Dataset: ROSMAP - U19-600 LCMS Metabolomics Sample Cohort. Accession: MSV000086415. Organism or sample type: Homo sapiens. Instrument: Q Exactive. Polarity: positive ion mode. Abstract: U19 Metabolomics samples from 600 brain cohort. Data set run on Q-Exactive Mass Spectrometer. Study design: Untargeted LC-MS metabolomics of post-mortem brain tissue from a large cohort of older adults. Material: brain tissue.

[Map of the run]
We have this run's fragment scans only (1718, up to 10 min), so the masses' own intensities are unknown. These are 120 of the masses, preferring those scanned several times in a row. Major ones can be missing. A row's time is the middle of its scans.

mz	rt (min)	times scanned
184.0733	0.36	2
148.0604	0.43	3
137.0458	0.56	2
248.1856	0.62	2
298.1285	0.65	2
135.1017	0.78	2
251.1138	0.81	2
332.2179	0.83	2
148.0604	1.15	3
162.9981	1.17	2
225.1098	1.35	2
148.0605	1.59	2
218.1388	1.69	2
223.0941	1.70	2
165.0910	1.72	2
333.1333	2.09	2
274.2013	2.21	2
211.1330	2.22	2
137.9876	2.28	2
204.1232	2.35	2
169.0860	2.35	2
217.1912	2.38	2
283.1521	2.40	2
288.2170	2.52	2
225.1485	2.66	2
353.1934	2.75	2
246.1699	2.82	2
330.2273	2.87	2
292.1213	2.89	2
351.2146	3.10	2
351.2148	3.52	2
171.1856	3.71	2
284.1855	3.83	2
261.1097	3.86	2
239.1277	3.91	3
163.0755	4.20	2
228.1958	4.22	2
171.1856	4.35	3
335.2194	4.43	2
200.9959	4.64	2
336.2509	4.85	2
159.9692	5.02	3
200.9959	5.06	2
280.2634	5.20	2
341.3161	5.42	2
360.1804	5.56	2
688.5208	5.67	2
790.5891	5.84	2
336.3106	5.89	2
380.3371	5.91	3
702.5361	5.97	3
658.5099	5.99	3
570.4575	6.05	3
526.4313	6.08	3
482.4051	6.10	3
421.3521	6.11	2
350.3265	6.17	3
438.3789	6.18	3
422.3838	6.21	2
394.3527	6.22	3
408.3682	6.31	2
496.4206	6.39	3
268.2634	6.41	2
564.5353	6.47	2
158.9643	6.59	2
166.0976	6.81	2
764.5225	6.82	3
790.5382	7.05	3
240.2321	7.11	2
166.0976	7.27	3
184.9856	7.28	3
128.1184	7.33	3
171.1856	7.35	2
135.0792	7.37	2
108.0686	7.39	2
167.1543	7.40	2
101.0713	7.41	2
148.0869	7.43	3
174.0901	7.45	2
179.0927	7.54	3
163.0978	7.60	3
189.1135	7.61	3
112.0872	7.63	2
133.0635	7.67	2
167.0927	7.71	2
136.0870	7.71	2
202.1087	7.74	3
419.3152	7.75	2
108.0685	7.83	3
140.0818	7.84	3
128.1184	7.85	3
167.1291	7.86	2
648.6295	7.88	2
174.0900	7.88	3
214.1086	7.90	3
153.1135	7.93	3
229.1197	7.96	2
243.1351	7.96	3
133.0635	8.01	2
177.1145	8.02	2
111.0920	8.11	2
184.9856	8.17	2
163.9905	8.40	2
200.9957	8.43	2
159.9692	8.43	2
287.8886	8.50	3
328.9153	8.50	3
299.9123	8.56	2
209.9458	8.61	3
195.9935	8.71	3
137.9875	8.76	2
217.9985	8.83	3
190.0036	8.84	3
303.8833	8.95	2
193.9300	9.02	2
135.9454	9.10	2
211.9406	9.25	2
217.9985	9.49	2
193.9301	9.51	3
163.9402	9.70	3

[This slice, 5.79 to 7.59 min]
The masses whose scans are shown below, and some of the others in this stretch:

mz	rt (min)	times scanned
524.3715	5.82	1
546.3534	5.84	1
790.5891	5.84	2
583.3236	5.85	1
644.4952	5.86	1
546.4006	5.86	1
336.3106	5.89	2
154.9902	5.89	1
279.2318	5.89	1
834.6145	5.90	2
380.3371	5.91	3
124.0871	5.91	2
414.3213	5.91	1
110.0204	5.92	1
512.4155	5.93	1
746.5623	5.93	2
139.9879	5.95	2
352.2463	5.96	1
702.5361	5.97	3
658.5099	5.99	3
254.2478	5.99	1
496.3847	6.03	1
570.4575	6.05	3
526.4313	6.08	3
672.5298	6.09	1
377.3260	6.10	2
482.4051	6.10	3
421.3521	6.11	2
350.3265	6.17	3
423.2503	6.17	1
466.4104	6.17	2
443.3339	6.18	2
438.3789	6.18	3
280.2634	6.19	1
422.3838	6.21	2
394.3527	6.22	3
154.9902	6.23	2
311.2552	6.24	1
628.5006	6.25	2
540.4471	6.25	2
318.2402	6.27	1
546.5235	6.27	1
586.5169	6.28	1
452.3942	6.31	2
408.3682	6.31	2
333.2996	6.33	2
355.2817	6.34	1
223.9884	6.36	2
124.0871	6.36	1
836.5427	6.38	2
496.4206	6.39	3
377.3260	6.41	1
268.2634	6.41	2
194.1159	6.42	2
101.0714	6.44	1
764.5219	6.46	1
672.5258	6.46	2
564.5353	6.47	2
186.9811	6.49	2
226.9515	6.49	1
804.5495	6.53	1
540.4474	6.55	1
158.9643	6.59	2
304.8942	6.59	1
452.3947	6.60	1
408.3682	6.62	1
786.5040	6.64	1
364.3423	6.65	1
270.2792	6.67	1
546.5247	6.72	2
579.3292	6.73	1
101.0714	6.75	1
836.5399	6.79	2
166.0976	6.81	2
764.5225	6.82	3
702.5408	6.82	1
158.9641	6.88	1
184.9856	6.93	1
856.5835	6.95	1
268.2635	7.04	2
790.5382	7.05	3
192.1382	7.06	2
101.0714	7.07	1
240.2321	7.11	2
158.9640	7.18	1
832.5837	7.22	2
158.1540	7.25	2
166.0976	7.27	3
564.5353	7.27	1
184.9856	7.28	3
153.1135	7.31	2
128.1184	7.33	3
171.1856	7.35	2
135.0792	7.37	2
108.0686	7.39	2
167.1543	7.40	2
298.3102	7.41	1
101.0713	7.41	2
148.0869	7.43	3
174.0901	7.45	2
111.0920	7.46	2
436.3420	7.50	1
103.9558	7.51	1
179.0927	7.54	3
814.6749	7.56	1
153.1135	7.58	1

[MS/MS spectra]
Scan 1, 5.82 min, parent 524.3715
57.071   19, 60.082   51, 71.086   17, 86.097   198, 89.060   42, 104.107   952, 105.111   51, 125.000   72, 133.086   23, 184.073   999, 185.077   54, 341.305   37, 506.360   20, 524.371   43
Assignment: [M+H]+ of LPC 18:0, C26H54NO7P (rule-based lipid annotation). The spectrum gives chain length, not branching or attachment site.
Peak formulas, by exact mass:
  m/z 60.082 C3H10N+
  m/z 86.097 C5H12N+
  m/z 104.107 C5H14NO+
  m/z 125.000 C2H6O4P+
  m/z 184.073 C5H15NO4P+
  m/z 524.371 precursor

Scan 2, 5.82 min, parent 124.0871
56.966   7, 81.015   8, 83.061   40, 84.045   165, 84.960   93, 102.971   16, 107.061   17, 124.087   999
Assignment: Best ion formula, uncertain: C6H10N3+.

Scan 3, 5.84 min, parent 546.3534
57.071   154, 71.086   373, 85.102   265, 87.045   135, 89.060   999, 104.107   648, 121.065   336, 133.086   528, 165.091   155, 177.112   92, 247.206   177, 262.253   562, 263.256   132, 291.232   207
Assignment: Elutes with scan 1, and together they fit one molecule, C26H54NO7P, as [M+H]+ there and [M+Na]+ here. A weak lead: LPC 18:0, C26H54NO7P, [M+Na]+. Estimated probability 0.61.
Peak formulas, by exact mass:
  m/z 57.071 C4H9+
  m/z 71.086 C5H11+
  m/z 85.102 C6H13+
  m/z 87.045 C4H7O2+
  m/z 104.107 C5H14NO+
  m/z 121.065 C8H9O+
  m/z 165.091 C10H13O2+
  m/z 247.206 C17H27O+
  m/z 262.253 C18H32N+
  m/z 291.232 C19H31O2+

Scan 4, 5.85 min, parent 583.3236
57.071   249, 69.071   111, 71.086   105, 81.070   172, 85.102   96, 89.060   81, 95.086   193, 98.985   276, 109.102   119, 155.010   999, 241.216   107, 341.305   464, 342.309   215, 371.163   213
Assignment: Likely the lipid LPI 18:0 (C27H53O12P, [M+H-H2O]+). Estimated probability 0.78.
Peak formulas, by exact mass:
  m/z 57.071 C4H9+
  m/z 69.071 C5H9+
  m/z 71.086 C5H11+
  m/z 81.070 C6H9+
  m/z 85.102 C6H13+
  m/z 89.060 C4H9O2+
  m/z 95.086 C7H11+
  m/z 98.985 H4O4P+
  m/z 109.102 C8H13+
  m/z 155.010 C3H8O5P+
  m/z 241.216 C15H29O2+
  m/z 341.305 C21H41O3+

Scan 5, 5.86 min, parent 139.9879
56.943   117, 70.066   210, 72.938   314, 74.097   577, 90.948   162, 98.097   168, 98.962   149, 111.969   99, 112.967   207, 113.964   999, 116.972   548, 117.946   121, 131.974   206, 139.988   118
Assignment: Reads as inorganic or metal-containing ion. This scan alone may not settle the call. Estimated probability 0.78.

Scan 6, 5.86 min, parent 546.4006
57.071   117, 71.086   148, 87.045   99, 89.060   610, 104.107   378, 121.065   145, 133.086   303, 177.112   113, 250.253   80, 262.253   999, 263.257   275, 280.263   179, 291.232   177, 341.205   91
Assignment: Best ion formula, uncertain: C29H56NO8+. Estimated probability 0.86.
Peak formulas, by exact mass:
  m/z 57.071 C4H9+
  m/z 71.086 C5H11+
  m/z 87.045 C4H7O2+
  m/z 121.065 C8H9O+
  m/z 250.253 C17H32N+
  m/z 262.253 C18H32N+
  m/z 280.263 C18H34NO+
  m/z 291.232 C19H31O2+

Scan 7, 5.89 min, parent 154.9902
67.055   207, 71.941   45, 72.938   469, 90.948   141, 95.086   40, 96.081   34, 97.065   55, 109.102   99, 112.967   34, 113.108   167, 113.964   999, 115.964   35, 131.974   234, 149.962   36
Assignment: Reads as iron adduct ion (FeC4H7N2O+). Estimated probability 0.94.

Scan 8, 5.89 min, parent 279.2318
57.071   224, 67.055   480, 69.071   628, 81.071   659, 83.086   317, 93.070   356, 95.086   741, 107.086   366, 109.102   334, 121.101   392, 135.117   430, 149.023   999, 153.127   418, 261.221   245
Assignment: Composition C18H31O2+; not identified further. Estimated probability 1.00. Class: Fatty Acyls.
Peak formulas, by exact mass:
  m/z 57.071 C4H9+
  m/z 67.055 C5H7+
  m/z 69.071 C5H9+
  m/z 81.071 C6H9+ loss of C12H22O2
  m/z 83.086 C6H11+ loss of C12H20O2
  m/z 93.070 C7H9+ loss of C11H22O2
  m/z 95.086 C7H11+ loss of C11H20O2
  m/z 107.086 C8H11+ loss of C10H20O2
  m/z 109.102 C8H13+ loss of C10H18O2
  m/z 121.101 C9H13+ loss of C9H18O2
  m/z 135.117 C10H15+ loss of C8H16O2
  m/z 153.127 C10H17O+ loss of C8H14O
  m/z 261.221 C18H29O+ loss of H2O

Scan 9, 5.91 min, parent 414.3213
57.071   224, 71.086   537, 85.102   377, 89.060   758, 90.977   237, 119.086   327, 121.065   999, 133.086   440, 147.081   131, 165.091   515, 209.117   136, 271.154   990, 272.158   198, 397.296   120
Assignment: Composition C23H44NO5+; not identified further. Estimated probability 1.00.
Peak formulas, by exact mass:
  m/z 57.071 C4H9+
  m/z 71.086 C5H11+
  m/z 85.102 C6H13+
  m/z 119.086 C9H11+
  m/z 121.065 C8H9O+
  m/z 147.081 C10H11O+
  m/z 165.091 C10H13O2+
  m/z 209.117 C12H17O3+
  m/z 271.154 C14H23O5+ loss of C9H21N
  m/z 397.296 C23H41O5+ loss of NH3

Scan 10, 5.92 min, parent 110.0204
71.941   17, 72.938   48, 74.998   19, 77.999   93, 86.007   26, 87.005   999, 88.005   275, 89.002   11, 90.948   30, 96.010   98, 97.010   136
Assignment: Reads as inorganic or metal-containing ion. This scan alone may not settle the call. Estimated probability 0.89.

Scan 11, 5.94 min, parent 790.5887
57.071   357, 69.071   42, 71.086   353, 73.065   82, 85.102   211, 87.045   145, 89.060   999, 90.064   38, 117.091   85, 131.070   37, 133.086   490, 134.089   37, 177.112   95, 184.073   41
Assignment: Likely formula C39H80O14 ([M+NH4]+, ion C39H84NO14+). Estimated probability 0.90.
Peak formulas, by exact mass:
  m/z 57.071 C4H9+
  m/z 69.071 C5H9+
  m/z 71.086 C5H11+
  m/z 73.065 C4H9O+
  m/z 85.102 C6H13+
  m/z 87.045 C4H7O2+
  m/z 89.060 C4H9O2+
  m/z 117.091 C6H13O2+
  m/z 133.086 C6H13O3+
  m/z 177.112 C8H17O4+
Ranked candidates for C39H80O14 [M+NH4]+:
  0.26 CCCCCCCCCCCCCOCCOCCOCCOCCOCCOCCOCCOCCOCCOCCOCCOCCOCCO
  0.05 CC(C)CCCCCCCCCCOCCOCCOCCOCCOCCOCCOCCOCCOCCOCCOCCOCCOCCO
  0.69 other

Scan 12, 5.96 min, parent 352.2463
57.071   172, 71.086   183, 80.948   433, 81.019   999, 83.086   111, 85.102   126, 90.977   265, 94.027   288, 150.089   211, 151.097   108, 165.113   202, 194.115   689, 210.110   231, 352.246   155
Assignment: Likely formula C18H35NO4 ([M+Na]+, ion C18H35NNaO4+). Estimated probability 0.73.
Peak formulas, by exact mass:
  m/z 57.071 C4H9+
  m/z 71.086 C5H11+
  m/z 83.086 C6H11+
  m/z 85.102 C6H13+
  m/z 94.027 C3H5NNaO+
  m/z 150.089 C7H13NNaO+
  m/z 151.097 C6H15O4+
  m/z 165.113 C7H17O4+ loss of C11H18NNa
  m/z 194.115 C9H17NNaO2+ loss of C9H18O2
  m/z 210.110 C9H17NNaO3+ loss of C9H18O
  m/z 352.246 precursor
Ranked candidates for C18H35NO4 [M+Na]+:
  0.18 CCCCCCCCC1OOC(CCCCCCCC(N)=O)O1 (in silico)
  0.82 other

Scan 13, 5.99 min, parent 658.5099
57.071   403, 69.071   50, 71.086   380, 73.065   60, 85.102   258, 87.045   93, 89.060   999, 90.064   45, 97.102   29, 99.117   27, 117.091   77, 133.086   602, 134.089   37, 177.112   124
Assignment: [M+NH4]+ of C33H68O11; a weak lead is C13-Alcohol-10-ethoxylate, CCCCCCCCCCCCCOCCOCCOCCOCCOCCOCCOCCOCCOCCOCCO or something close to it. Estimated probability 0.53.
Peak formulas, by exact mass:
  m/z 57.071 C4H9+
  m/z 69.071 C5H9+
  m/z 71.086 C5H11+
  m/z 73.065 C4H9O+
  m/z 85.102 C6H13+
  m/z 87.045 C4H7O2+
  m/z 89.060 C4H9O2+
  m/z 117.091 C6H13O2+
  m/z 133.086 C6H13O3+
  m/z 177.112 C8H17O4+
Ranked candidates for C33H68O11 [M+NH4]+:
  0.38 C13-Alcohol-10-ethoxylate, CCCCCCCCCCCCCOCCOCCOCCOCCOCCOCCOCCOCCOCCOCCO
  0.04 CC(C)CCCCCCCCCCOCCOCCOCCOCCOCCOCCOCCOCCOCCOCCO
  0.58 other

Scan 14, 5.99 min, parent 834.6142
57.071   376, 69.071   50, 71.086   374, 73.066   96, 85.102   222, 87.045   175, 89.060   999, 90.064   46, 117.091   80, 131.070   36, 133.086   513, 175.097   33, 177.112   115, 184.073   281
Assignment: Likely formula C41H84O15 ([M+NH4]+, ion C41H88NO15+). Estimated probability 0.82.
Peak formulas, by exact mass:
  m/z 57.071 C4H9+
  m/z 69.071 C5H9+
  m/z 71.086 C5H11+
  m/z 73.066 C4H9O+
  m/z 85.102 C6H13+
  m/z 87.045 C4H7O2+
  m/z 89.060 C4H9O2+
  m/z 117.091 C6H13O2+
  m/z 133.086 C6H13O3+
  m/z 177.112 C8H17O4+
Ranked candidates for C41H84O15 [M+NH4]+:
  0.28 CCCCCCCCCCCCCOCCOCCOCCOCCOCCOCCOCCOCCOCCOCCOCCOCCOCCOCCO
  0.06 CC(C)CCCCCCCCCCOCCOCCOCCOCCOCCOCCOCCOCCOCCOCCOCCOCCOCCOCCO
  0.66 other

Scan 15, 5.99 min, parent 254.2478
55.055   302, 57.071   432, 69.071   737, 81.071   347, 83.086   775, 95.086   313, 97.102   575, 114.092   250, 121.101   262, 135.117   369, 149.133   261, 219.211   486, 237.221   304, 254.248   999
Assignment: Likely formula C16H31NO ([M+H]+, ion C16H32NO+). Estimated probability 0.75.
Peak formulas, by exact mass:
  m/z 55.055 C4H7+ loss of C12H25NO
  m/z 57.071 C4H9+ loss of C12H23NO
  m/z 69.071 C5H9+ loss of C11H23NO
  m/z 81.071 C6H9+ loss of C10H23NO
  m/z 83.086 C6H11+ loss of C10H21NO
  m/z 95.086 C7H11+ loss of C9H21NO
  m/z 97.102 C7H13+ loss of C9H19NO
  m/z 114.092 C6H12NO+ loss of C10H20
  m/z 121.101 C9H13+
  m/z 135.117 C10H15+
  m/z 219.211 C16H27+ loss of H2O + NH3
  m/z 237.221 C16H29O+ loss of NH3
  m/z 254.248 precursor

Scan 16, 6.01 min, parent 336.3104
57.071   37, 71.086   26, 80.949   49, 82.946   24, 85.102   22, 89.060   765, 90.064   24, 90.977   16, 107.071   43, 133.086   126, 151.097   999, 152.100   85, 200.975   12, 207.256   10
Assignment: [M+NH4]+ of C18H38O4; probably Triethylene Glycol Monododecyl Ether, CCCCCCCCCCCCOCCOCCOCCO or a near isomer. Estimated probability 0.78.
Peak formulas, by exact mass:
  m/z 107.071 C4H11O3+
  m/z 151.097 C6H15O4+ loss of C12H27N

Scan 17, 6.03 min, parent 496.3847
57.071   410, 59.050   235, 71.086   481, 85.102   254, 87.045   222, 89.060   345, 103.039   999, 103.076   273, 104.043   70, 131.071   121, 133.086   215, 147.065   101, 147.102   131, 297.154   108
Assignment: [M+NH4]+ of C25H50O8; a weak lead is CCCCCCCCCCCCCOCCOCCOCCOCCOCCOCC(=O)O or something close to it. Estimated probability 0.59.
Peak formulas, by exact mass:
  m/z 57.071 C4H9+
  m/z 59.050 C3H7O+
  m/z 71.086 C5H11+
  m/z 85.102 C6H13+
  m/z 87.045 C4H7O2+
  m/z 89.060 C4H9O2+
  m/z 103.039 C4H7O3+
  m/z 103.076 C5H11O2+
  m/z 131.071 C6H11O3+
  m/z 133.086 C6H13O3+
  m/z 147.065 C6H11O4+
  m/z 147.102 C7H15O3+
  m/z 297.154 C12H25O8+ loss of C13H29N

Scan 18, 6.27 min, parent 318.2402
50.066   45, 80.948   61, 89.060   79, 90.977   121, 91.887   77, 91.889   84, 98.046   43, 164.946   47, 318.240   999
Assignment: Composition C18H33NNaO2+; not identified further. Another ion of the same compound would help confirm this.

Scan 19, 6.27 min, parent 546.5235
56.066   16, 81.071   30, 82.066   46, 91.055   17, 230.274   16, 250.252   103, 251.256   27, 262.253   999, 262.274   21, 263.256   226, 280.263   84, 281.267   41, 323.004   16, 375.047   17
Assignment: A weak lead: Cer 36:2;O2, C36H69NO3, [M+H-H2O]+. Estimated probability 0.57.
Peak formulas, by exact mass:
  m/z 82.066 C5H8N+
  m/z 262.253 C18H32N+
  m/z 280.263 C18H34NO+

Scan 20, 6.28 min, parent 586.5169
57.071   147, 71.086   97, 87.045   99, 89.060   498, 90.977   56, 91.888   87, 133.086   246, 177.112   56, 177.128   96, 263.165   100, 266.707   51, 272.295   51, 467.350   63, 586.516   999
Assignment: Lipid Cer 36:2;O2 (C36H69NO3, [M+Na]+); chains and positions are not fixed. Another ion of the same compound would help confirm this. Estimated probability 0.90.
Peak formulas, by exact mass:
  m/z 57.071 C4H9+
  m/z 71.086 C5H11+
  m/z 87.045 C4H7O2+
  m/z 177.128 C12H17O+
  m/z 272.295 C17H38NO+
  m/z 586.516 precursor

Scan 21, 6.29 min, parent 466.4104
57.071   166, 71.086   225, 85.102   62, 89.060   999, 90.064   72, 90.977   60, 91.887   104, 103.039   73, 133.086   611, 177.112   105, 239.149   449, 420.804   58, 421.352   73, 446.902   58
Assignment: [M+NH4]+ of C25H52O6; a weak lead is CCCCCCCCCCCCCCCOCCOCCOCCOCCOCCO or something close to it. Estimated probability 0.53. Class: Organooxygen compounds.
Peak formulas, by exact mass:
  m/z 57.071 C4H9+
  m/z 71.086 C5H11+
  m/z 85.102 C6H13+
  m/z 103.039 C4H7O3+
  m/z 239.149 C10H23O6+
  m/z 421.352 C23H49O6+ loss of C2H7N

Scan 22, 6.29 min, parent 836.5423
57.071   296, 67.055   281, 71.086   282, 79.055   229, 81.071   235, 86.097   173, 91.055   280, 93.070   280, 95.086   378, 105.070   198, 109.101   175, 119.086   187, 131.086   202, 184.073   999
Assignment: Best ion formula, uncertain: C46H79NO10P+. Estimated probability 0.69.
Peak formulas, by exact mass:
  m/z 57.071 C4H9+
  m/z 67.055 C5H7+
  m/z 71.086 C5H11+
  m/z 79.055 C6H7+
  m/z 81.071 C6H9+
  m/z 86.097 C5H12N+
  m/z 91.055 C7H7+
  m/z 93.070 C7H9+
  m/z 95.086 C7H11+
  m/z 105.070 C8H9+
  m/z 109.101 C8H13+
  m/z 119.086 C9H11+
  m/z 131.086 C10H11+
  m/z 184.073 C5H15NO4P+

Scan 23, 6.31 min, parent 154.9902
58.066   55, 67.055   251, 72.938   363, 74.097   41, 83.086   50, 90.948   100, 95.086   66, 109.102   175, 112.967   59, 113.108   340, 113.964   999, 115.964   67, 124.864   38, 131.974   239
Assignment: Reads as iron adduct ion (FeC4H7N2O+). Estimated probability 0.94.

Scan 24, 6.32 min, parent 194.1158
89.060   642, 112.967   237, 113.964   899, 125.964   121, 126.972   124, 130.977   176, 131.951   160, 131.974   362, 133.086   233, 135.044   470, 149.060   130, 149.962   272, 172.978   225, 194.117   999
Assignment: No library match. No formula scored well. Fragments with one fitting formula: 133.086 C6H13O3+, 89.060 C4H9O2+.

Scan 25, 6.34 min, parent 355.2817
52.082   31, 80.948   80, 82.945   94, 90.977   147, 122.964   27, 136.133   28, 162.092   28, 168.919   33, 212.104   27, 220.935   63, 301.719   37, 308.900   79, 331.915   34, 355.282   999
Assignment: Composition C19H40NaO4+; not identified further. Another ion of the same compound would help confirm this.

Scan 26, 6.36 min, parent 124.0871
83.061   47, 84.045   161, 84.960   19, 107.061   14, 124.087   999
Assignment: Best ion formula, uncertain: C6H10N3+.

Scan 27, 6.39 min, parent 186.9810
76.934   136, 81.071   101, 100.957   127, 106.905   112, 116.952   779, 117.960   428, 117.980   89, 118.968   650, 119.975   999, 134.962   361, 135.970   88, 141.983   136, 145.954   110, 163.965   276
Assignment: Reads as inorganic or metal-containing ion. Estimated probability 0.80.

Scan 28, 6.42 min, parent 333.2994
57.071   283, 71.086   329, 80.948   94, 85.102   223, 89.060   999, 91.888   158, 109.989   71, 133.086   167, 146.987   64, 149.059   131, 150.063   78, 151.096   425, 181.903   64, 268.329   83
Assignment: [M+H]+ of C19H40O4; a weak lead is 2-[2-(2-tridecoxyethoxy)ethoxy]ethanol, CCCCCCCCCCCCCOCCOCCOCCO or something close to it. Estimated probability 0.62.
Peak formulas, by exact mass:
  m/z 57.071 C4H9+
  m/z 71.086 C5H11+
  m/z 85.102 C6H13+
  m/z 151.096 C6H15O4+ loss of C13H26

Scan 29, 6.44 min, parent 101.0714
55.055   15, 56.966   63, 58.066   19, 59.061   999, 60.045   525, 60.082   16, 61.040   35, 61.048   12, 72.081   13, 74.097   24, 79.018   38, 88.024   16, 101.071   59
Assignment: Best ion formula, uncertain: C4H9N2O+. Estimated probability 0.88.
Peak formulas, by exact mass:
  m/z 59.061 C2H7N2+ loss of C2H2O
  m/z 60.045 C2H6NO+ loss of C2H3N
  m/z 101.071 precursor

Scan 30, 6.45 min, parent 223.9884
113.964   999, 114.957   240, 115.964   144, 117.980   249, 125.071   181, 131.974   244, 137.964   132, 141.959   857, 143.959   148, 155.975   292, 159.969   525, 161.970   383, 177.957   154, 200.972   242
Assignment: Reads as inorganic or metal-containing ion. Estimated probability 0.80.

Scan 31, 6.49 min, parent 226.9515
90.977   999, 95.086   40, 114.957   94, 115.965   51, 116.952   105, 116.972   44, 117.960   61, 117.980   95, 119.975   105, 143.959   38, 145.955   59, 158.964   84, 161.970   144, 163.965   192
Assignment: Reads as salt cluster ion. Estimated probability 0.80.

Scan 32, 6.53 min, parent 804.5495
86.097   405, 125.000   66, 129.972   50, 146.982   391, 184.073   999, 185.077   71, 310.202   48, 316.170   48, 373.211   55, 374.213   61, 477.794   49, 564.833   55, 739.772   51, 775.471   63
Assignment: Best ion formula, uncertain: C44H80NNaO8P+. Estimated probability 0.87.
Peak formulas, by exact mass:
  m/z 86.097 C5H12N+
  m/z 146.982 C2H5NaO4P+
  m/z 310.202 C17H28NO4+
  m/z 316.170 C22H22NO+
  m/z 373.211 C17H35NaO5P+

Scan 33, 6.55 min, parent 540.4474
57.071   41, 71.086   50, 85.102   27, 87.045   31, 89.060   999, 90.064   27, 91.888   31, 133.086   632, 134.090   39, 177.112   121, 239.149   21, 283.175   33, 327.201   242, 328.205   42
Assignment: [M+NH4]+ of C28H58O8; a weak lead is CCCCCCCCCCCCCCOCCOCCOCCOCCOCCOCCOCCO or something close to it. Estimated probability 0.60.
Peak formulas, by exact mass:
  m/z 57.071 C4H9+
  m/z 71.086 C5H11+
  m/z 327.201 C14H31O8+

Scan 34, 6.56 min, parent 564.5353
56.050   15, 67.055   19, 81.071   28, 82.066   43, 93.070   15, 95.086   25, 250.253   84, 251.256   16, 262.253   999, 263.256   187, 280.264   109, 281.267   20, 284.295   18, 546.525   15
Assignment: A weak lead: Cer 36:2;O2, C36H69NO3, [M+H]+. Estimated probability 0.53.
Peak formulas, by exact mass:
  m/z 82.066 C5H8N+
  m/z 250.253 C17H32N+
  m/z 262.253 C18H32N+
  m/z 280.264 C18H34NO+

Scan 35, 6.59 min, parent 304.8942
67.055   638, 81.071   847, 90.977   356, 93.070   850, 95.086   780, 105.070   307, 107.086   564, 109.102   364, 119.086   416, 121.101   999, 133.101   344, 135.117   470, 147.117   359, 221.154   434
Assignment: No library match. No formula scored well. Fragments with one fitting formula: 95.086 C7H11+, 93.070 C7H9+.

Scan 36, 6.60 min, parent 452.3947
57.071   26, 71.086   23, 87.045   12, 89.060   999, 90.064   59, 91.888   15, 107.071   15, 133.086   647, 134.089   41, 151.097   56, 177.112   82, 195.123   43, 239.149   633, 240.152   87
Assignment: [M+NH4]+ of C24H50O6; probably CCCCCCCCCCCCCCOCCOCCOCCOCCOCCO or a near isomer. Estimated probability 0.75.
Peak formulas, by exact mass:
  m/z 151.097 C6H15O4+
  m/z 195.123 C8H19O5+
  m/z 239.149 C10H23O6+

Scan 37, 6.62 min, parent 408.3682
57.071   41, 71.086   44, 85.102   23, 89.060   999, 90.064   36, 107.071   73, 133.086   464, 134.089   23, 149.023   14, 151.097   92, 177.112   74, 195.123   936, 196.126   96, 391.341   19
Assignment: [M+NH4]+ of C22H46O5; a weak lead is 2-[2-[2-(2-tetradecoxyethoxy)ethoxy]ethoxy]ethanol, CCCCCCCCCCCCCCOCCOCCOCCOCCO or something close to it. Estimated probability 0.64. Class: Organooxygen compounds.
Peak formulas, by exact mass:
  m/z 57.071 C4H9+
  m/z 71.086 C5H11+
  m/z 107.071 C4H11O3+
  m/z 151.097 C6H15O4+
  m/z 195.123 C8H19O5+

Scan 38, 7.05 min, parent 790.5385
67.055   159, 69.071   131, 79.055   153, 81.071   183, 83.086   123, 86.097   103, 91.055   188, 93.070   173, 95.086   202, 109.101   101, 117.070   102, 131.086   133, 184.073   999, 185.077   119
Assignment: Composition C45H77NO8P+; not identified further. Estimated probability 0.92.
Peak formulas, by exact mass:
  m/z 67.055 C5H7+
  m/z 69.071 C5H9+
  m/z 79.055 C6H7+
  m/z 81.071 C6H9+
  m/z 83.086 C6H11+
  m/z 86.097 C5H12N+
  m/z 91.055 C7H7+
  m/z 93.070 C7H9+
  m/z 95.086 C7H11+
  m/z 109.101 C8H13+
  m/z 117.070 C9H9+
  m/z 131.086 C10H11+
  m/z 184.073 C5H15NO4P+

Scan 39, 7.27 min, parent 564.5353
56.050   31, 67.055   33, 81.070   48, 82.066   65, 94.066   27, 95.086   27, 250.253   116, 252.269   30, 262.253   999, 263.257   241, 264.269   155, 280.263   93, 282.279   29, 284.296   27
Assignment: Likely formula C36H69NO3 ([M+H]+, ion C36H70NO3+). Estimated probability 0.95. Class: Sphingolipids.
Peak formulas, by exact mass:
  m/z 81.070 C6H9+
  m/z 82.066 C5H8N+
  m/z 250.253 C17H32N+
  m/z 262.253 C18H32N+
  m/z 264.269 C18H34N+

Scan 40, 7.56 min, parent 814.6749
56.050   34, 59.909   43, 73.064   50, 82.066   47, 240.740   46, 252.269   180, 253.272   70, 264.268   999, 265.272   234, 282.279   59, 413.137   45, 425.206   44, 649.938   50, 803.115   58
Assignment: Lipid HexCer 41:1;O3 (C47H91NO9, [M+H]+); chains and positions are not fixed. Estimated probability 0.94.
Peak formulas, by exact mass:
  m/z 82.066 C5H8N+
  m/z 252.269 C17H34N+
  m/z 264.268 C18H34N+
  m/z 282.279 C18H36NO+

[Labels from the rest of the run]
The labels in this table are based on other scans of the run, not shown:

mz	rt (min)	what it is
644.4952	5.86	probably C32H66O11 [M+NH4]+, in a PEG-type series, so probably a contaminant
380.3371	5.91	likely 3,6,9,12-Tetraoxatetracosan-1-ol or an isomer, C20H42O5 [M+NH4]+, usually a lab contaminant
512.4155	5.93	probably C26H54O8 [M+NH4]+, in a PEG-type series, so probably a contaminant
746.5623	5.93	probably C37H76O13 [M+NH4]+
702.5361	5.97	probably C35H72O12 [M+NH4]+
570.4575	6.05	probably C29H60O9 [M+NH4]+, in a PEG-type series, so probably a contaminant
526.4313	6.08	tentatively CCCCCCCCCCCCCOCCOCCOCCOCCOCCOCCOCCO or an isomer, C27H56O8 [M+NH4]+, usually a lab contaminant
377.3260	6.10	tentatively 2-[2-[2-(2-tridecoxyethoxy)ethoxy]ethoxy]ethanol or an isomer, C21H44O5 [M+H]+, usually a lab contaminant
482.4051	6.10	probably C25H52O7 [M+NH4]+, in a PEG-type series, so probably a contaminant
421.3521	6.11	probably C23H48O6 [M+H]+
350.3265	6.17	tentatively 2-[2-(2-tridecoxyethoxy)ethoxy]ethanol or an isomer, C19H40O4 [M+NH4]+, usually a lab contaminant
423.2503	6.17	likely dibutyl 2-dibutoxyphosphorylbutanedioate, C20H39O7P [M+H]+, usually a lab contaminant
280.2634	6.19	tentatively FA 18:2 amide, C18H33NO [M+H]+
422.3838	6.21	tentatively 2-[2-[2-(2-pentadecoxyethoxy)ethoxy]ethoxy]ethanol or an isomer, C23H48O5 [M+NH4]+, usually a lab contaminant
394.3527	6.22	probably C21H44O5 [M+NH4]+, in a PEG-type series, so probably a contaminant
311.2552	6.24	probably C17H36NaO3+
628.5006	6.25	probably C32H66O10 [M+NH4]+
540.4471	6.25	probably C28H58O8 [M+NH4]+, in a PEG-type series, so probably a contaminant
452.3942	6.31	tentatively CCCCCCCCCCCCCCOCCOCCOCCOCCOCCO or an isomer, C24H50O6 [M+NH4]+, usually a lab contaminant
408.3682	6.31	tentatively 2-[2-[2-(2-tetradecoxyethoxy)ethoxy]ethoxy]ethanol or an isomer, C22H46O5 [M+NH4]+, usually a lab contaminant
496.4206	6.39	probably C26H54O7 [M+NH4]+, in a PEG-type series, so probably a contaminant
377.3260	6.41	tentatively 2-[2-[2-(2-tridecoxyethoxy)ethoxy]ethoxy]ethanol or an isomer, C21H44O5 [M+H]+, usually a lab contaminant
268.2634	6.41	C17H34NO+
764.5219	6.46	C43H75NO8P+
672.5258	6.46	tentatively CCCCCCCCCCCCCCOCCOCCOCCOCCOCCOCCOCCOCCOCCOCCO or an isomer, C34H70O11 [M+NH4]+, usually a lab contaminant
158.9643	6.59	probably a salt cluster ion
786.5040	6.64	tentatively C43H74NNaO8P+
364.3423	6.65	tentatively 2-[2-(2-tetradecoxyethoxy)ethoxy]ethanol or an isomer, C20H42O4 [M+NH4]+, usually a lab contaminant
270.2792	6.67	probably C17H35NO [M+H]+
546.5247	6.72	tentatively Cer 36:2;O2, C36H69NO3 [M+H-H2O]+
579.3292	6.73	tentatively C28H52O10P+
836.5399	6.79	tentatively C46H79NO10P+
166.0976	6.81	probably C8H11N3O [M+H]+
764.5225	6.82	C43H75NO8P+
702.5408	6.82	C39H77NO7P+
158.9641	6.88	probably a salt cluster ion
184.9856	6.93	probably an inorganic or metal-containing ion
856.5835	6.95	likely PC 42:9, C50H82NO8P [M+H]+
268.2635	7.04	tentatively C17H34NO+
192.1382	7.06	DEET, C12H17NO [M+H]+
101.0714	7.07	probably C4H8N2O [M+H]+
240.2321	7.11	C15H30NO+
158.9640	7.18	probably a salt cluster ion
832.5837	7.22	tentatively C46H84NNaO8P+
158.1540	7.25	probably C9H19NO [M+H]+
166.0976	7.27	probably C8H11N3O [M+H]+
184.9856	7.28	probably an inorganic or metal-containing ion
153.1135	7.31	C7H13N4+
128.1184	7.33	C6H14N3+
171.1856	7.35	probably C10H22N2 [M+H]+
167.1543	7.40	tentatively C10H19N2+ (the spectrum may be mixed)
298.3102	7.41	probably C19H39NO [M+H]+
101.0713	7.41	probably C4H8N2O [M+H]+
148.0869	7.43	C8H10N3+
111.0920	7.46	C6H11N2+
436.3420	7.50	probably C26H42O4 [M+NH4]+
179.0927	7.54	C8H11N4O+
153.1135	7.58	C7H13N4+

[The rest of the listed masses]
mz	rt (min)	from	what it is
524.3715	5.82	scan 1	LPC 18:0, C26H54NO7P [M+H]+
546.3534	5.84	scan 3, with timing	probably [M+Na]+ of the molecule that gives 524.3715 (LPC 18:0)
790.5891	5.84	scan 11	probably C39H80O14 [M+NH4]+
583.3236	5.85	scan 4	likely LPI 18:0, C27H53O12P [M+H-H2O]+
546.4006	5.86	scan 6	tentatively C29H56NO8+
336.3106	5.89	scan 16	likely Triethylene Glycol Monododecyl Ether or an isomer, C18H38O4 [M+NH4]+, usually a lab contaminant
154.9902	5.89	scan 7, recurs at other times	probably an iron adduct ion (perhaps background, or a peak's tail)
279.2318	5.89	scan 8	C18H31O2+
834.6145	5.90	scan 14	probably C41H84O15 [M+NH4]+
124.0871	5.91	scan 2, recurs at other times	tentatively C6H10N3+ (perhaps background, or a peak's tail)
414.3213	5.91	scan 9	C23H44NO5+
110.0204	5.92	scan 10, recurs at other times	probably an inorganic or metal-containing ion (perhaps background, or a peak's tail)
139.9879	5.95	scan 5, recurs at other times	probably an inorganic or metal-containing ion (perhaps background, or a peak's tail)
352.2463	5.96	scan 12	probably C18H35NO4 [M+Na]+
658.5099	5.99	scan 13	tentatively C13-Alcohol-10-ethoxylate or an isomer, C33H68O11 [M+NH4]+, usually a lab contaminant
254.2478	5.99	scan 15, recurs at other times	probably C16H31NO [M+H]+ (perhaps background, or a peak's tail)
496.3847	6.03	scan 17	tentatively CCCCCCCCCCCCCOCCOCCOCCOCCOCCOCC(=O)O or an isomer, C25H50O8 [M+NH4]+, usually a lab contaminant
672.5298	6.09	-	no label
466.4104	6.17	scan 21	tentatively CCCCCCCCCCCCCCCOCCOCCOCCOCCOCCO or an isomer, C25H52O6 [M+NH4]+, usually a lab contaminant
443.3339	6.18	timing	probably [M+Na]+ of the molecule that gives 421.3521 (C23H48O6)
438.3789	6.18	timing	probably [M+NH4]+ of the molecule that gives 421.3521 (C23H48O6)
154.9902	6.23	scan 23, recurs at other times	probably an iron adduct ion (perhaps background, or a peak's tail)
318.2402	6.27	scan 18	probably C18H33NNaO2+
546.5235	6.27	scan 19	tentatively Cer 36:2;O2, C36H69NO3 [M+H-H2O]+
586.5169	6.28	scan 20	likely Cer 36:2;O2, C36H69NO3 [M+Na]+
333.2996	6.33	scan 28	tentatively 2-[2-(2-tridecoxyethoxy)ethoxy]ethanol or an isomer, C19H40O4 [M+H]+, usually a lab contaminant
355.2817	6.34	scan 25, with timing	probably [M+Na]+ of the molecule that gives 333.2996 (tentatively 2-[2-(2-tridecoxyethoxy)ethoxy]ethanol or an isomer), usually a lab contaminant
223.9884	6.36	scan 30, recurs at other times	probably an inorganic or metal-containing ion (perhaps background, or a peak's tail)
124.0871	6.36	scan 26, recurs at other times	tentatively C6H10N3+ (perhaps background, or a peak's tail)
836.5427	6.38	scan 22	tentatively C46H79NO10P+
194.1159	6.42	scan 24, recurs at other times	no label (perhaps background, or a peak's tail)
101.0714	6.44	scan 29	tentatively C4H9N2O+
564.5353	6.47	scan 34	tentatively Cer 36:2;O2, C36H69NO3 [M+H]+
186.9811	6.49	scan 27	probably an inorganic or metal-containing ion
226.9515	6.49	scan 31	probably a salt cluster ion
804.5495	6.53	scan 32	tentatively C44H80NNaO8P+
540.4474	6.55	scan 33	tentatively CCCCCCCCCCCCCCOCCOCCOCCOCCOCCOCCOCCO or an isomer, C28H58O8 [M+NH4]+, usually a lab contaminant
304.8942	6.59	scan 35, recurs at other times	no label (perhaps background, or a peak's tail)
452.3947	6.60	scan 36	likely CCCCCCCCCCCCCCOCCOCCOCCOCCOCCO or an isomer, C24H50O6 [M+NH4]+, usually a lab contaminant
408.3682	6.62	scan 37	tentatively 2-[2-[2-(2-tetradecoxyethoxy)ethoxy]ethoxy]ethanol or an isomer, C22H46O5 [M+NH4]+, usually a lab contaminant
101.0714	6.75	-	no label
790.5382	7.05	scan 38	C45H77NO8P+
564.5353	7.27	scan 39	probably C36H69NO3 [M+H]+
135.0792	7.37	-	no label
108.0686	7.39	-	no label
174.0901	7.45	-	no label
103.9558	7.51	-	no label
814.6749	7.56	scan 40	HexCer 41:1;O3, C47H91NO9 [M+H]+

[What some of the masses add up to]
- At 5.82 min, 2 masses probably come from one molecule, LPC 18:0 (C26H54NO7P): 524.3715 [M+H]+ and 546.3534 [M+Na]+.
- At 6.11 min, 3 masses probably come from one molecule, C23H48O6: 421.3521 [M+H]+, 443.3339 [M+Na]+ and 438.3789 [M+NH4]+.
- At 6.33 min, 2 masses probably come from one molecule, tentatively 2-[2-(2-tridecoxyethoxy)ethoxy]ethanol or an isomer (C19H40O4), usually a lab contaminant: 333.2996 [M+H]+ and 355.2817 [M+Na]+.